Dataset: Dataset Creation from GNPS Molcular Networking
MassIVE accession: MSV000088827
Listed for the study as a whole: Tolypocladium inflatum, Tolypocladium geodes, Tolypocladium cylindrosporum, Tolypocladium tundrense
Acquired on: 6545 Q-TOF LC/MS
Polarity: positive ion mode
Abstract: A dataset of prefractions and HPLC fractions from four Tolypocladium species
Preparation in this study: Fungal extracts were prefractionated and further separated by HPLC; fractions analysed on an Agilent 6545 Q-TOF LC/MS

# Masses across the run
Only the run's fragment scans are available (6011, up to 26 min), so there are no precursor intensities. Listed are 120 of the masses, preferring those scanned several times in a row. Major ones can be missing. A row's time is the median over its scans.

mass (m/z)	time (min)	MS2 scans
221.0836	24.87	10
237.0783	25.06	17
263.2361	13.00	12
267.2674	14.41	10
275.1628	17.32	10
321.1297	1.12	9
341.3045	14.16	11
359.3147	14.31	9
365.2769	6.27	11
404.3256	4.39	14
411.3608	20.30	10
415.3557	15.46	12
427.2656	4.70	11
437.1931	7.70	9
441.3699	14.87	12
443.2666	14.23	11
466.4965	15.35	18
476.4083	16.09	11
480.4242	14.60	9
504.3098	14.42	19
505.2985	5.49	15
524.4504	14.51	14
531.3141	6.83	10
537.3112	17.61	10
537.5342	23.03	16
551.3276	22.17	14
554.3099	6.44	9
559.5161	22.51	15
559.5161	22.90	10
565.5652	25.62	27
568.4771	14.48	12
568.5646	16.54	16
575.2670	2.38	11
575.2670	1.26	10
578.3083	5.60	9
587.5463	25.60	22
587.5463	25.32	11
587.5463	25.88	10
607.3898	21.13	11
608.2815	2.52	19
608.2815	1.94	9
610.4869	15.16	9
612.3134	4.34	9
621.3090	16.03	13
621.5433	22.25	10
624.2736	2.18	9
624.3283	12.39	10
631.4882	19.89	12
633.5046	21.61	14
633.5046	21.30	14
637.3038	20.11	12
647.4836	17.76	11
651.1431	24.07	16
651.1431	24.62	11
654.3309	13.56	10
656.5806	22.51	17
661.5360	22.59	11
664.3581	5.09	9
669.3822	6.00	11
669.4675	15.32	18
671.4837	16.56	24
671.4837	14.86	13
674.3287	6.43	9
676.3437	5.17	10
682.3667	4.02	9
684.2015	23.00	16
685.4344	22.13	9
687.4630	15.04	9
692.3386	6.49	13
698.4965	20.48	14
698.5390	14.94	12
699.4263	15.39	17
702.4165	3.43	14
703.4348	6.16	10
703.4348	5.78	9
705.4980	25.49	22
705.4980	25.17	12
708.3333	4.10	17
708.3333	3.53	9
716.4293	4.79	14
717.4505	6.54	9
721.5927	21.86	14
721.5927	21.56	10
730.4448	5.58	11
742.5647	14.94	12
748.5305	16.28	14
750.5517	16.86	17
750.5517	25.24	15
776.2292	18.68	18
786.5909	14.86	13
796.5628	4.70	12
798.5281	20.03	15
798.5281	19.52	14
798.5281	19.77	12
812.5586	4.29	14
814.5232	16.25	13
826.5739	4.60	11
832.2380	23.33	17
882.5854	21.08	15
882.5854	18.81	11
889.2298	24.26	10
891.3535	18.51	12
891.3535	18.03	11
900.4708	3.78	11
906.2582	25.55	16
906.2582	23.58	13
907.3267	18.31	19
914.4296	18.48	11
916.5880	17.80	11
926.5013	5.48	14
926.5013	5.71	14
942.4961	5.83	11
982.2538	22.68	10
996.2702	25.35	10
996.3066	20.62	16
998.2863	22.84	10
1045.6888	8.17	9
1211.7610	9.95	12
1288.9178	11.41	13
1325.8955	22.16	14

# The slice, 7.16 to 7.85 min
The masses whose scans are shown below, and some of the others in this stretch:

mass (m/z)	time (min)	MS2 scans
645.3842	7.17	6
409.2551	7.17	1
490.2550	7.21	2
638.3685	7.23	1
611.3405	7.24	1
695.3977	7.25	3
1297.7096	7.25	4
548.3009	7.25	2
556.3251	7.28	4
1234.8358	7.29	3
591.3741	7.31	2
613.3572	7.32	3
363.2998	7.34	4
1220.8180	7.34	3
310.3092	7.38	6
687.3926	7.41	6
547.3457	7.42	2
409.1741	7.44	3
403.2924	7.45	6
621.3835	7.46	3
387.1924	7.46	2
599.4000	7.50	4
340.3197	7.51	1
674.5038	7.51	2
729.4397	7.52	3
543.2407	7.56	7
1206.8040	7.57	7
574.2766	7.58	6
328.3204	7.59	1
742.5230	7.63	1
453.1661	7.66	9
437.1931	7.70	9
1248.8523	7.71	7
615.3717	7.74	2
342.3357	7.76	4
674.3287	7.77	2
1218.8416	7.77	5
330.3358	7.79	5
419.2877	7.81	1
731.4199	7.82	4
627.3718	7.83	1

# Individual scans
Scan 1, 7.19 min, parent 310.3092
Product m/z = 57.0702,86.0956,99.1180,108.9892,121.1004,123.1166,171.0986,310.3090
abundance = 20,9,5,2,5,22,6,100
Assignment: Ion formula probably C20H40NO+.
Assigned peaks: 310.3090 = C20H40NO+ precursor; 123.1166 = C9H15+; 121.1004 = C9H13+; 86.0956 = C5H12N+; 57.0702 = C4H9+

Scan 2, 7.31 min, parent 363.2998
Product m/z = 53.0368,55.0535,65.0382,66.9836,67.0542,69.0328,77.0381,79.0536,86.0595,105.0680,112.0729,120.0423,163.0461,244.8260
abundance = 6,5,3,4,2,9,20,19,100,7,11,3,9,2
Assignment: Ion formula probably C22H39N2O2+. This scan alone may not settle the call.
Assigned peaks: 86.0595 = C4H8NO+; 79.0536 = C6H7+; 77.0381 = C6H5+; 69.0328 = C4H5O+; 55.0535 = C4H7+
Structure candidates for C22H38N2O2 [M+H]+, most likely first: N-(1-nitrosobutan-2-yl)octadeca-9,12,15-trienamide, CCC=CCC=CCC=CCCCCCCCC(=O)NC(CC)CN=O, p=29%; something else, p=71%

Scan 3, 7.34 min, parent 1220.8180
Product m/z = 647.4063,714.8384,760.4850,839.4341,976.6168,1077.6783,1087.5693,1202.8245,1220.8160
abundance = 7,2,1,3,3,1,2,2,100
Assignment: Ion formula probably C61H110N11O14+.

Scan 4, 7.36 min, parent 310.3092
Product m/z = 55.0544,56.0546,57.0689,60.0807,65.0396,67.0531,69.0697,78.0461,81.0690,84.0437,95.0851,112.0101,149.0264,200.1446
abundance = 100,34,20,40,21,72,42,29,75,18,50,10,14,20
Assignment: Ion formula probably C20H40NO+.
Assigned peaks: 95.0851 = C7H11+; 84.0437 = C4H6NO+; 81.0690 = C6H9+; 78.0461 = C6H6+•; 69.0697 = C5H9+; 60.0807 = C3H10N+; 57.0689 = C4H9+; 55.0544 = C4H7+
Structure candidates, most likely first: 1-aminoicosa-11,14-dien-2-ol, CCCCCC=CCC=CCCCCCCCCC(O)CN as [M+H]+, p=4%; N,N-Dimethylsphingosine, CCCCCCCCCCCCCC=CC(O)C(CO)N(C)C as [M+H-H2O]+, p=3%; something else, p=93%

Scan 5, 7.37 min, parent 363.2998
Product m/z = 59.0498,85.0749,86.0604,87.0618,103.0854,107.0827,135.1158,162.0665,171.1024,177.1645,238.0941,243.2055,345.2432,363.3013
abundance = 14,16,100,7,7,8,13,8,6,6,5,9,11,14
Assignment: Ion formula probably C22H39N2O2+. This scan alone may not settle the call.
Assigned peaks: 363.3013 = C22H39N2O2+ precursor; 243.2055 = C13H27N2O2+; 177.1645 = C13H21+; 135.1158 = C10H15+; 103.0854 = C4H11N2O+; 86.0604 = C4H8NO+; 85.0749 = C4H9N2+; 59.0498 = C3H7O+
Structure candidates for C22H38N2O2 [M+H]+, most likely first: N-(1-nitrosobutan-2-yl)octadeca-9,12,15-trienamide, CCC=CCC=CCC=CCCCCCCCC(=O)NC(CC)CN=O, p=29%; something else, p=71%

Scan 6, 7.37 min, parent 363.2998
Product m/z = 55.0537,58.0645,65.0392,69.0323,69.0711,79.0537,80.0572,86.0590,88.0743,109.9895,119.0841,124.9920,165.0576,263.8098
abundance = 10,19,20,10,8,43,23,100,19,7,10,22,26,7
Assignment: Likely formula C22H38N2O2 ([M+H]+, ion C22H39N2O2+).
Assigned peaks: 86.0590 = C4H8NO+; 79.0537 = C6H7+; 65.0392 = C5H5+; 58.0645 = C3H8N+; 55.0537 = C4H7+
Structure candidates for C22H38N2O2 [M+H]+, most likely first: N-(1-nitrosobutan-2-yl)octadeca-9,12,15-trienamide, CCC=CCC=CCC=CCCCCCCCC(=O)NC(CC)CN=O, p=46%; something else, p=54%

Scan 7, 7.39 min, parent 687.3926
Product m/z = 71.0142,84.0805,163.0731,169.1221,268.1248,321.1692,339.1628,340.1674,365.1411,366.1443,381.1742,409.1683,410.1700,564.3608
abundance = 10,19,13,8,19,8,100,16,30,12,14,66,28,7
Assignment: Low-mass fragments fit 84.0805 C5H10N+.

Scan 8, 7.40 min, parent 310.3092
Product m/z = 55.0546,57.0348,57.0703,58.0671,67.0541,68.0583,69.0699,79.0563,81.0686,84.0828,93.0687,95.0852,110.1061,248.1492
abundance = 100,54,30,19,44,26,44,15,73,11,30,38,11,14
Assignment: Ion formula probably C20H40NO+.

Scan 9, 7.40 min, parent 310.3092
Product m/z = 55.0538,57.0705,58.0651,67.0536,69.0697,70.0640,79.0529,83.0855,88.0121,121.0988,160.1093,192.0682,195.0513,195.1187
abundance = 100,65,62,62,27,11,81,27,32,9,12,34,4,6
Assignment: Ion formula probably C20H40NO+.
Assigned peaks: 83.0855 = C6H11+; 69.0697 = C5H9+; 67.0536 = C5H7+; 58.0651 = C3H8N+; 57.0705 = C4H9+; 55.0538 = C4H7+
Structure candidates, most likely first: N,N-Dimethylsphingosine, CCCCCCCCCCCCCC=CC(O)C(CO)N(C)C as [M+H-H2O]+, p=17%; N-[(Z)-octadec-9-enyl]acetamide, CCCCCCCCC=CCCCCCCCCNC(C)=O as [M+H]+, p=5%; something else, p=78%

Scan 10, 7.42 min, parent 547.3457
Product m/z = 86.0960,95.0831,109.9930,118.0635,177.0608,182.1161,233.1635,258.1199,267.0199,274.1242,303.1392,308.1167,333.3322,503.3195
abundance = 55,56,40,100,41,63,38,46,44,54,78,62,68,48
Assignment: Low-mass fragments fit 86.0960 C5H12N+.

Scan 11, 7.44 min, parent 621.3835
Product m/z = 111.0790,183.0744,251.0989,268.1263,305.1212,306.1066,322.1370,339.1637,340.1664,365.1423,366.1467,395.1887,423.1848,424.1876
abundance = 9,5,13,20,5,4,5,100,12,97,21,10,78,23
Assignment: Ion formula probably C30H54N4NaO8+. Another ion of the same compound would help confirm this.
Assigned peaks: 423.1848 = C17H28N4NaO7+; 395.1887 = C16H28N4NaO6+; 365.1423 = C14H22N4NaO6+; 322.1370 = C13H21N3NaO5+; 268.1263 = C10H19N3NaO4+; 183.0744 = C6H12N2NaO3+

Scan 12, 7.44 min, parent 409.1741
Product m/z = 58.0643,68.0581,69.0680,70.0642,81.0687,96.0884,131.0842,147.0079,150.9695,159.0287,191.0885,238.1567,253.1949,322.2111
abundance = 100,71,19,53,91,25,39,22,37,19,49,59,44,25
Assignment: Low-mass fragments fit 70.0642 C4H8N+, 58.0643 C3H8N+.

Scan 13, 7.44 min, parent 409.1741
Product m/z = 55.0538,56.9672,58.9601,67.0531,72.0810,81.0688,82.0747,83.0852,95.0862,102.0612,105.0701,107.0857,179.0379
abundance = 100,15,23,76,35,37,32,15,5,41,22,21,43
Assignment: Ion formula probably C21H26N2NaO5+. Another ion of the same compound would help confirm this.
Assigned peaks: 107.0857 = C8H11+; 105.0701 = C8H9+; 95.0862 = C7H11+; 83.0852 = C6H11+; 81.0688 = C6H9+; 72.0810 = C4H10N+; 67.0531 = C5H7+; 55.0538 = C4H7+

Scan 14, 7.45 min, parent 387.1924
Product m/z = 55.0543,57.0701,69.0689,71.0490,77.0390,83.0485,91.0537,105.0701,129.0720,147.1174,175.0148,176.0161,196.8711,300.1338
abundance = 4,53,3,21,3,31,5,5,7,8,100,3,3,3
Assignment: Likely formula C19H31O6P ([M+H]+, ion C19H32O6P+).
Assigned peaks: 175.0148 = C6H8O4P+; 147.1174 = C11H15+; 105.0701 = C8H9+; 91.0537 = C7H7+; 83.0485 = C5H7O+; 71.0490 = C4H7O+; 57.0701 = C4H9+
Structure candidates for C19H31O6P [M+H]+, most likely first: CC(C)(C)c1ccc(OP2(=O)OCC(CO)(CO)CO2)c(C(C)(C)C)c1 (in silico), p=17%; something else, p=83%

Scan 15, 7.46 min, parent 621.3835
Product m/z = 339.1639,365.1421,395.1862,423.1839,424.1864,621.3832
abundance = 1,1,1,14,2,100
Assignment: Ion formula probably C30H54N4NaO8+. Another ion of the same compound would help confirm this.
Assigned peaks: 621.3832 = C30H54N4NaO8+ precursor; 423.1839 = C17H28N4NaO7+; 365.1421 = C14H22N4NaO6+

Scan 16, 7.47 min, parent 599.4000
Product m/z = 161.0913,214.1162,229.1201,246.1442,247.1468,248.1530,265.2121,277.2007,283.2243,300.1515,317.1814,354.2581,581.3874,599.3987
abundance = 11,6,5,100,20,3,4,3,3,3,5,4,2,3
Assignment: Ion formula probably C30H55N4O8+.
Assigned peaks: 599.3987 = C30H55N4O8+ precursor; 317.1814 = C13H25N4O5+; 246.1442 = C10H20N3O4+; 161.0913 = C6H13N2O3+

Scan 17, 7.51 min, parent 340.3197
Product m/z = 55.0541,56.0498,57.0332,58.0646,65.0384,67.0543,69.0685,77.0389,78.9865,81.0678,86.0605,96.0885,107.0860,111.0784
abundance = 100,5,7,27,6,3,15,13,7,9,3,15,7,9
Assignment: Composition C21H42NO2+; not identified further.
Assigned peaks: 107.0860 = C8H11+; 77.0389 = C6H5+; 65.0384 = C5H5+; 58.0646 = C3H8N+; 57.0332 = C3H5O+; 56.0498 = C3H6N+; 55.0541 = C4H7+
Structure candidates for C21H41NO2 [M+H]+, most likely first: N-(3-hydroxypropyl)octadec-9-enamide, CCCCCCCCC=CCCCCCCCC(=O)NCCCO, p=17%; something else, p=83%

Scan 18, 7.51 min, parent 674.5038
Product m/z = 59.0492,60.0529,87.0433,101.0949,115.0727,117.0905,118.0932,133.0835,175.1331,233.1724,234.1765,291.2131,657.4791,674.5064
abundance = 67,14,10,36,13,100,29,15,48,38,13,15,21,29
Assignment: [M+NH4]+ of C33H68O12; a weak lead is PPG (11), CC(O)COC(C)COC(C)COC(C)COC(C)COC(C)COC(C)COC(C)COC(C)COC(C)COC(C)CO or something close to it.
Assigned peaks: 674.5064 = C33H72NO12+ precursor; 657.4791 = C33H69O12+ (loss of NH3); 175.1331 = C9H19O3+; 117.0905 = C6H13O2+; 101.0949 = C6H13O+; 87.0433 = C4H7O2+; 59.0492 = C3H7O+
Structure candidates for C33H68O12 [M+NH4]+, most likely first: PPG (11), CC(O)COC(C)COC(C)COC(C)COC(C)COC(C)COC(C)COC(C)COC(C)COC(C)COC(C)CO, p=31%; something else, p=69%

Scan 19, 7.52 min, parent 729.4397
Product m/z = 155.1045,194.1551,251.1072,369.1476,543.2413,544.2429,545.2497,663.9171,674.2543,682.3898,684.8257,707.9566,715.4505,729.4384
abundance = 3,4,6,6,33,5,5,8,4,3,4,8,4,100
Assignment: Ion formula probably C37H62N4NaO9+.
Assigned peaks: 729.4384 = C37H62N4NaO9+ precursor; 545.2497 = C26H38N2NaO9+; 543.2413 = C25H36N4NaO8+; 251.1072 = C17H15O2+; 155.1045 = C7H16NaO2+

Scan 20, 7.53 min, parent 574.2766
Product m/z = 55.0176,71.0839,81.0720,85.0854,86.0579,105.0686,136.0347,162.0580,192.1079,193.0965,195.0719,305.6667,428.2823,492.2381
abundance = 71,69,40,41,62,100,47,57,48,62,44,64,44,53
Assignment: Low-mass fragments fit 55.0176 C3H3O+.

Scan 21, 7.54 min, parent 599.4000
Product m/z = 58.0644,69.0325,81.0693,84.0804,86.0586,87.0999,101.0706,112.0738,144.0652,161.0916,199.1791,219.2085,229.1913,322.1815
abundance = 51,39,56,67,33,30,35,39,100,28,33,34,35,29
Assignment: Ion formula probably C30H55N4O8+. This scan alone may not settle the call.
Assigned peaks: 322.1815 = C21H24NO2+; 229.1913 = C12H25N2O2+; 199.1791 = C11H23N2O+; 161.0916 = C6H13N2O3+; 144.0652 = C6H10NO3+; 101.0706 = C4H9N2O+; 84.0804 = C5H10N+; 81.0693 = C6H9+; 69.0325 = C4H5O+; 58.0644 = C3H8N+

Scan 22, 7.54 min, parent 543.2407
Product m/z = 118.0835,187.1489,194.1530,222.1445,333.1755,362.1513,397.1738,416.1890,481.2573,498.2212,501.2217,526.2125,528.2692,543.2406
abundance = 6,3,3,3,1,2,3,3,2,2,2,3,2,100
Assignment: Mass differences fit NH3 to 526.2125, CH3NO to 498.2212.

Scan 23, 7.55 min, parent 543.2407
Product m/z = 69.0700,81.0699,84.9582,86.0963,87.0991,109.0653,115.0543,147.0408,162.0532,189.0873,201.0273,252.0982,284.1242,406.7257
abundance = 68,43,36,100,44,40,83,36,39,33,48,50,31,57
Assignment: Low-mass fragments fit 115.0543 C9H7+, 109.0653 C7H9O+, 86.0963 C5H12N+, 81.0699 C6H9+, 69.0700 C5H9+.

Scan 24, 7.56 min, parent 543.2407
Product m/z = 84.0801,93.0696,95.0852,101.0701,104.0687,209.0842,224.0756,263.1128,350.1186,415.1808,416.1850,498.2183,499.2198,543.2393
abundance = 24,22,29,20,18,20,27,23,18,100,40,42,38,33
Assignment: Mass differences fit CH3NO to 498.2183. Low-mass fragments fit 101.0701 C4H9N2O+, 95.0852 C7H11+, 93.0696 C7H9+, 84.0801 C5H10N+.

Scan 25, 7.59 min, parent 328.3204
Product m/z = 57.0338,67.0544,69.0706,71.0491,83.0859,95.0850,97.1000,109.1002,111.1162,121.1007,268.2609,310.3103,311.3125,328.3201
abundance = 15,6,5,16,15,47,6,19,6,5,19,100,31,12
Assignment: Likely formula C20H41NO2 ([M+H]+, ion C20H42NO2+).
Assigned peaks: 328.3201 = C20H42NO2+ precursor; 310.3103 = C20H40NO+ (loss of H2O); 121.1007 = C9H13+; 111.1162 = C8H15+; 109.1002 = C8H13+; 95.0850 = C7H11+; 83.0859 = C6H11+; 71.0491 = C4H7O+; 69.0706 = C5H9+; 67.0544 = C5H7+; 57.0338 = C3H5O+

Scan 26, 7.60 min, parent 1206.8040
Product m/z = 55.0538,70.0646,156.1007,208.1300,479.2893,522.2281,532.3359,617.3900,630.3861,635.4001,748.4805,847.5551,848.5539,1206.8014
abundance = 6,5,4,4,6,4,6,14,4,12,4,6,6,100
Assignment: Low-mass fragments fit 70.0646 C4H8N+, 55.0538 C4H7+.

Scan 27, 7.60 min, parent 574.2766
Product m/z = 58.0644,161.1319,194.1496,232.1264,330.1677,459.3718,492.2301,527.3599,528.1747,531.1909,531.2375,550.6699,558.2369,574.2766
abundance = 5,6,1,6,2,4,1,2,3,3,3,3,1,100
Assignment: Low-mass fragments fit 161.1319 C12H17+, 58.0644 C3H8N+.

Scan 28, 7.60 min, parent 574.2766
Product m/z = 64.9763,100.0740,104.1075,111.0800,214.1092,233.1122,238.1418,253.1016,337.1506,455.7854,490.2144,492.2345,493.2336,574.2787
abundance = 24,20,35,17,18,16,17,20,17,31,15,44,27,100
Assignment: Low-mass fragments fit 104.1075 C5H14NO+.

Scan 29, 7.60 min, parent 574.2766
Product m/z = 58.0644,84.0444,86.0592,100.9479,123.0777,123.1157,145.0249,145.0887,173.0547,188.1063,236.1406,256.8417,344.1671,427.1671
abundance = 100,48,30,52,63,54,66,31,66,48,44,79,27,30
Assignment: Low-mass fragments fit 173.0547 C6H9N2O4+, 86.0592 C4H8NO+, 84.0444 C4H6NO+, 58.0644 C3H8N+.

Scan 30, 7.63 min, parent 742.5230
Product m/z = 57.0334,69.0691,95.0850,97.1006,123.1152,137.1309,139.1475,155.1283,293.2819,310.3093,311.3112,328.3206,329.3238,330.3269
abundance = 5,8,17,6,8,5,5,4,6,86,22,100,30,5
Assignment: Low-mass fragments fit 97.1006 C7H13+, 95.0850 C7H11+, 69.0691 C5H9+, 57.0334 C3H5O+.

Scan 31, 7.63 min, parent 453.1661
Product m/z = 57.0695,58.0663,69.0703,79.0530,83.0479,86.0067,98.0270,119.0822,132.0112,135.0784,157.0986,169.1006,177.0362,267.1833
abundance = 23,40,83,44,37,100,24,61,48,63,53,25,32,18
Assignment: Low-mass fragments fit 169.1006 C13H13+, 69.0703 C5H9+, 57.0695 C4H9+.

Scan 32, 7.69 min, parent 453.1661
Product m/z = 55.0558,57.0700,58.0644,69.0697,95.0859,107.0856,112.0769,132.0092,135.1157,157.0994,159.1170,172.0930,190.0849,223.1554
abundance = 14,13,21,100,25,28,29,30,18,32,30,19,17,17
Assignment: Low-mass fragments fit 159.1170 C12H15+, 107.0856 C8H11+, 95.0859 C7H11+, 69.0697 C5H9+, 58.0644 C3H8N+, 57.0700 C4H9+.

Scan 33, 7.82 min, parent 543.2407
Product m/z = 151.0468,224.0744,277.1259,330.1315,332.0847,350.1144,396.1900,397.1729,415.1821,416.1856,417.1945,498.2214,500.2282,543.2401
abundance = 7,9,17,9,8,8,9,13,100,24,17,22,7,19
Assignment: Likely formula C25H36N4O8 ([M+Na]+, ion C25H36N4NaO8+).
Assigned peaks: 543.2401 = C25H36N4NaO8+ precursor; 498.2214 = C24H33N3NaO7+ (loss of CH3NO); 417.1945 = C15H30N4NaO8+; 332.0847 = C13H15N3NaO6+
Structure candidates for C25H36N4O8 [M+Na]+, most likely first: Fusaristatin F, C=C1NC(=O)C(C)C(CCC(C)C(=O)C=CC(C)=O)OC(=O)C(CCC(N)=O)NC(=O)C(C)CNC1=O, p=19%; something else, p=81%

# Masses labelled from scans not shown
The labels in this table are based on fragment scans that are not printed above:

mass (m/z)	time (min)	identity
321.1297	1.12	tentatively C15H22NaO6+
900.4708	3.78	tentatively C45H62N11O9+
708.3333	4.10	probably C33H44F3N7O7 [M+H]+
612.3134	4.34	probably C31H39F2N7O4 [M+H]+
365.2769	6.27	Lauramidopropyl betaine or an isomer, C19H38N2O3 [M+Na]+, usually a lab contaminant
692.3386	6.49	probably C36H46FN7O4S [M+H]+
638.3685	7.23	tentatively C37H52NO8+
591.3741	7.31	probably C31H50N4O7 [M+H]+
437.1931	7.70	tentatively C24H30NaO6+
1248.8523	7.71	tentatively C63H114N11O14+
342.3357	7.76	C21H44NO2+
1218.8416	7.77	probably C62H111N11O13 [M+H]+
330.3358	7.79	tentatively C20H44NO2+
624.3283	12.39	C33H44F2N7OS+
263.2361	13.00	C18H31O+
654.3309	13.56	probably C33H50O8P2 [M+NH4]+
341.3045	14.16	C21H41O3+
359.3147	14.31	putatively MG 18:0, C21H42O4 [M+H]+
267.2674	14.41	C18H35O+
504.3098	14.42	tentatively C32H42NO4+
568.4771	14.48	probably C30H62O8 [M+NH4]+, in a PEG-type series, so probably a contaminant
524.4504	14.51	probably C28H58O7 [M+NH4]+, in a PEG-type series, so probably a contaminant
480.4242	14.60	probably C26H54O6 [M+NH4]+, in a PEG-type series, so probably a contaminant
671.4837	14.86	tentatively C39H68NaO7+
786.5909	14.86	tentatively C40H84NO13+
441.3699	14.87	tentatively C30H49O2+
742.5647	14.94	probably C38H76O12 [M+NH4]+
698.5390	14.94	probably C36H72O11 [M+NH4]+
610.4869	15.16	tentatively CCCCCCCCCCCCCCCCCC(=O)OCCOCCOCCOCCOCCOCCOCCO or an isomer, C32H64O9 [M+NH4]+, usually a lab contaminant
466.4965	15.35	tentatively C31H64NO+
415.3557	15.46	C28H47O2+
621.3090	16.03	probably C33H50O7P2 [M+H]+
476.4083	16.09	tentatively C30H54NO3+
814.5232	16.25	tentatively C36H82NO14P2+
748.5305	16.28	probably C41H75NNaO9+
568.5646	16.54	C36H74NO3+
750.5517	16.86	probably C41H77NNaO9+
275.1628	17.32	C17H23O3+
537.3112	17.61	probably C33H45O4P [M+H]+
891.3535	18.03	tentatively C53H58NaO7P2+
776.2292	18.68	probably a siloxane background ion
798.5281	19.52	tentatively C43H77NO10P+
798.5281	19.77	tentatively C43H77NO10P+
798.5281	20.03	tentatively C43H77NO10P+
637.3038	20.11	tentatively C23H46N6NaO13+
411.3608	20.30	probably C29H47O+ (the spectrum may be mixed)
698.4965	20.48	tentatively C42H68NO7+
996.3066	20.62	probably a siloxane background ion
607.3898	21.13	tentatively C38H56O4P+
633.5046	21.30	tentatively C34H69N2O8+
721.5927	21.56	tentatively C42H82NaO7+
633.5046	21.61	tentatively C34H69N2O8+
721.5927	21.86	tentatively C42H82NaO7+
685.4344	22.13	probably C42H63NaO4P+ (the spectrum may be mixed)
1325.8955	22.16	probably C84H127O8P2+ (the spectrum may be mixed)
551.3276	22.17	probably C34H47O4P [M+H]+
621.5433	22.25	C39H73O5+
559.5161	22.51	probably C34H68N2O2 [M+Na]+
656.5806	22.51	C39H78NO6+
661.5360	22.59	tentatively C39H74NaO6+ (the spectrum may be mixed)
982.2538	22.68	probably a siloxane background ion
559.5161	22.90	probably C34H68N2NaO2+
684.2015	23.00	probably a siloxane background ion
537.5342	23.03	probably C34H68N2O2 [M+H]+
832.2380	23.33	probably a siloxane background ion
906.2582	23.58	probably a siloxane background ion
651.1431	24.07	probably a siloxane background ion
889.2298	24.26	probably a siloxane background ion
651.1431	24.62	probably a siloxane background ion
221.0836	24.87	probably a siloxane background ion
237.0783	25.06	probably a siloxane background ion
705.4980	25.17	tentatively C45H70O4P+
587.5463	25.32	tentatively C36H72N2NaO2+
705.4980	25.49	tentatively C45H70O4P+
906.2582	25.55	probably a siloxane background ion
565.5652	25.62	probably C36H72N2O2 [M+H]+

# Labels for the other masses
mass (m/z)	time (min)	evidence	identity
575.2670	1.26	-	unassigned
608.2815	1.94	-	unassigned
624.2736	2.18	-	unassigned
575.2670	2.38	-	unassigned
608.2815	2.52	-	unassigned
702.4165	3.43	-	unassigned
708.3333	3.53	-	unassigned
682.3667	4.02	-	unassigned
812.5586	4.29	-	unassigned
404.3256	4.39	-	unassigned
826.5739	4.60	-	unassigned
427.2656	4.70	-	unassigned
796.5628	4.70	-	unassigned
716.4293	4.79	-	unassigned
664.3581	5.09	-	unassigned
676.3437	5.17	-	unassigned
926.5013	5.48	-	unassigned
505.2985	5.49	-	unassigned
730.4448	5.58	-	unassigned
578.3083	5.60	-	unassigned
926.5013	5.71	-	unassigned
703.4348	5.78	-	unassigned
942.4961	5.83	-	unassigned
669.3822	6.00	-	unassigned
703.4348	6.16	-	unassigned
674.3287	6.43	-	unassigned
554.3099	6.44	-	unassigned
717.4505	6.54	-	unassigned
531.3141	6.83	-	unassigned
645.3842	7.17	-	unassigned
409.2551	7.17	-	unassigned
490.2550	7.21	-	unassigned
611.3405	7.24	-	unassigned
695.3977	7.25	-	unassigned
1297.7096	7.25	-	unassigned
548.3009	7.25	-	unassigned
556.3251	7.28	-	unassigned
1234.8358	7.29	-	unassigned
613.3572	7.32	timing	probably [M+Na]+ of the molecule that gives 591.3741 (C31H50N4O7)
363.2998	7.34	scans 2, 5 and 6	probably C22H38N2O2 [M+H]+
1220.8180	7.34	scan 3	tentatively C61H110N11O14+
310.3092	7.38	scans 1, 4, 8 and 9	tentatively C20H40NO+
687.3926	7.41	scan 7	unassigned
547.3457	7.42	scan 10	unassigned
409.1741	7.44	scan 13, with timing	tentatively C21H26N2NaO5+, though it may just be [M+Na]+ of the molecule that gives 387.1924 (C19H31O6P)
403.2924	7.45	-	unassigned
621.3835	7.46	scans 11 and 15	tentatively C30H54N4NaO8+
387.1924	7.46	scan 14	probably C19H31O6P [M+H]+
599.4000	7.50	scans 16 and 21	tentatively C30H55N4O8+
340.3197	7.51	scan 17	C21H42NO2+
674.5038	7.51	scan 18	tentatively PPG (11) or an isomer, C33H68O12 [M+NH4]+, usually a lab contaminant
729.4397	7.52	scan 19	tentatively C37H62N4NaO9+
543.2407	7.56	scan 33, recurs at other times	probably C25H36N4O8 [M+Na]+ (perhaps background, or a peak's tail)
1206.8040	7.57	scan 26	unassigned
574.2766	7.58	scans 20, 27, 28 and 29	unassigned
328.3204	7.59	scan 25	probably C20H41NO2 [M+H]+
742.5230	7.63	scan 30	unassigned
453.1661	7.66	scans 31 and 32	unassigned
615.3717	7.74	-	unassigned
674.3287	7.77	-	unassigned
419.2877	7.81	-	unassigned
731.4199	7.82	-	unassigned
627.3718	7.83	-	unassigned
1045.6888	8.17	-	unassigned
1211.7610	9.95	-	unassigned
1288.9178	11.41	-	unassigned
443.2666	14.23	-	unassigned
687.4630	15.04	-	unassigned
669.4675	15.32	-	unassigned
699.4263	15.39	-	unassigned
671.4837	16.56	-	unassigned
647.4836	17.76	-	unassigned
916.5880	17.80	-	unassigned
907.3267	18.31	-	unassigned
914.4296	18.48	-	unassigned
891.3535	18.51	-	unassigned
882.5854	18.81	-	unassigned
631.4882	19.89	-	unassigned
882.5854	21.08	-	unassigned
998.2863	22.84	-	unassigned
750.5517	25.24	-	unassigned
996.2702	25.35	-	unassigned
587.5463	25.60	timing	probably [M+Na]+ of the molecule that gives 565.5652 (C36H72N2O2)
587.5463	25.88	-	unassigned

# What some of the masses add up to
- At 7.31 min, 2 masses probably come from one molecule, C31H50N4O7: 591.3741 [M+H]+ and 613.3572 [M+Na]+.
- At 25.62 min, 2 masses probably come from one molecule, C36H72N2O2: 565.5652 [M+H]+ and 587.5463 [M+Na]+.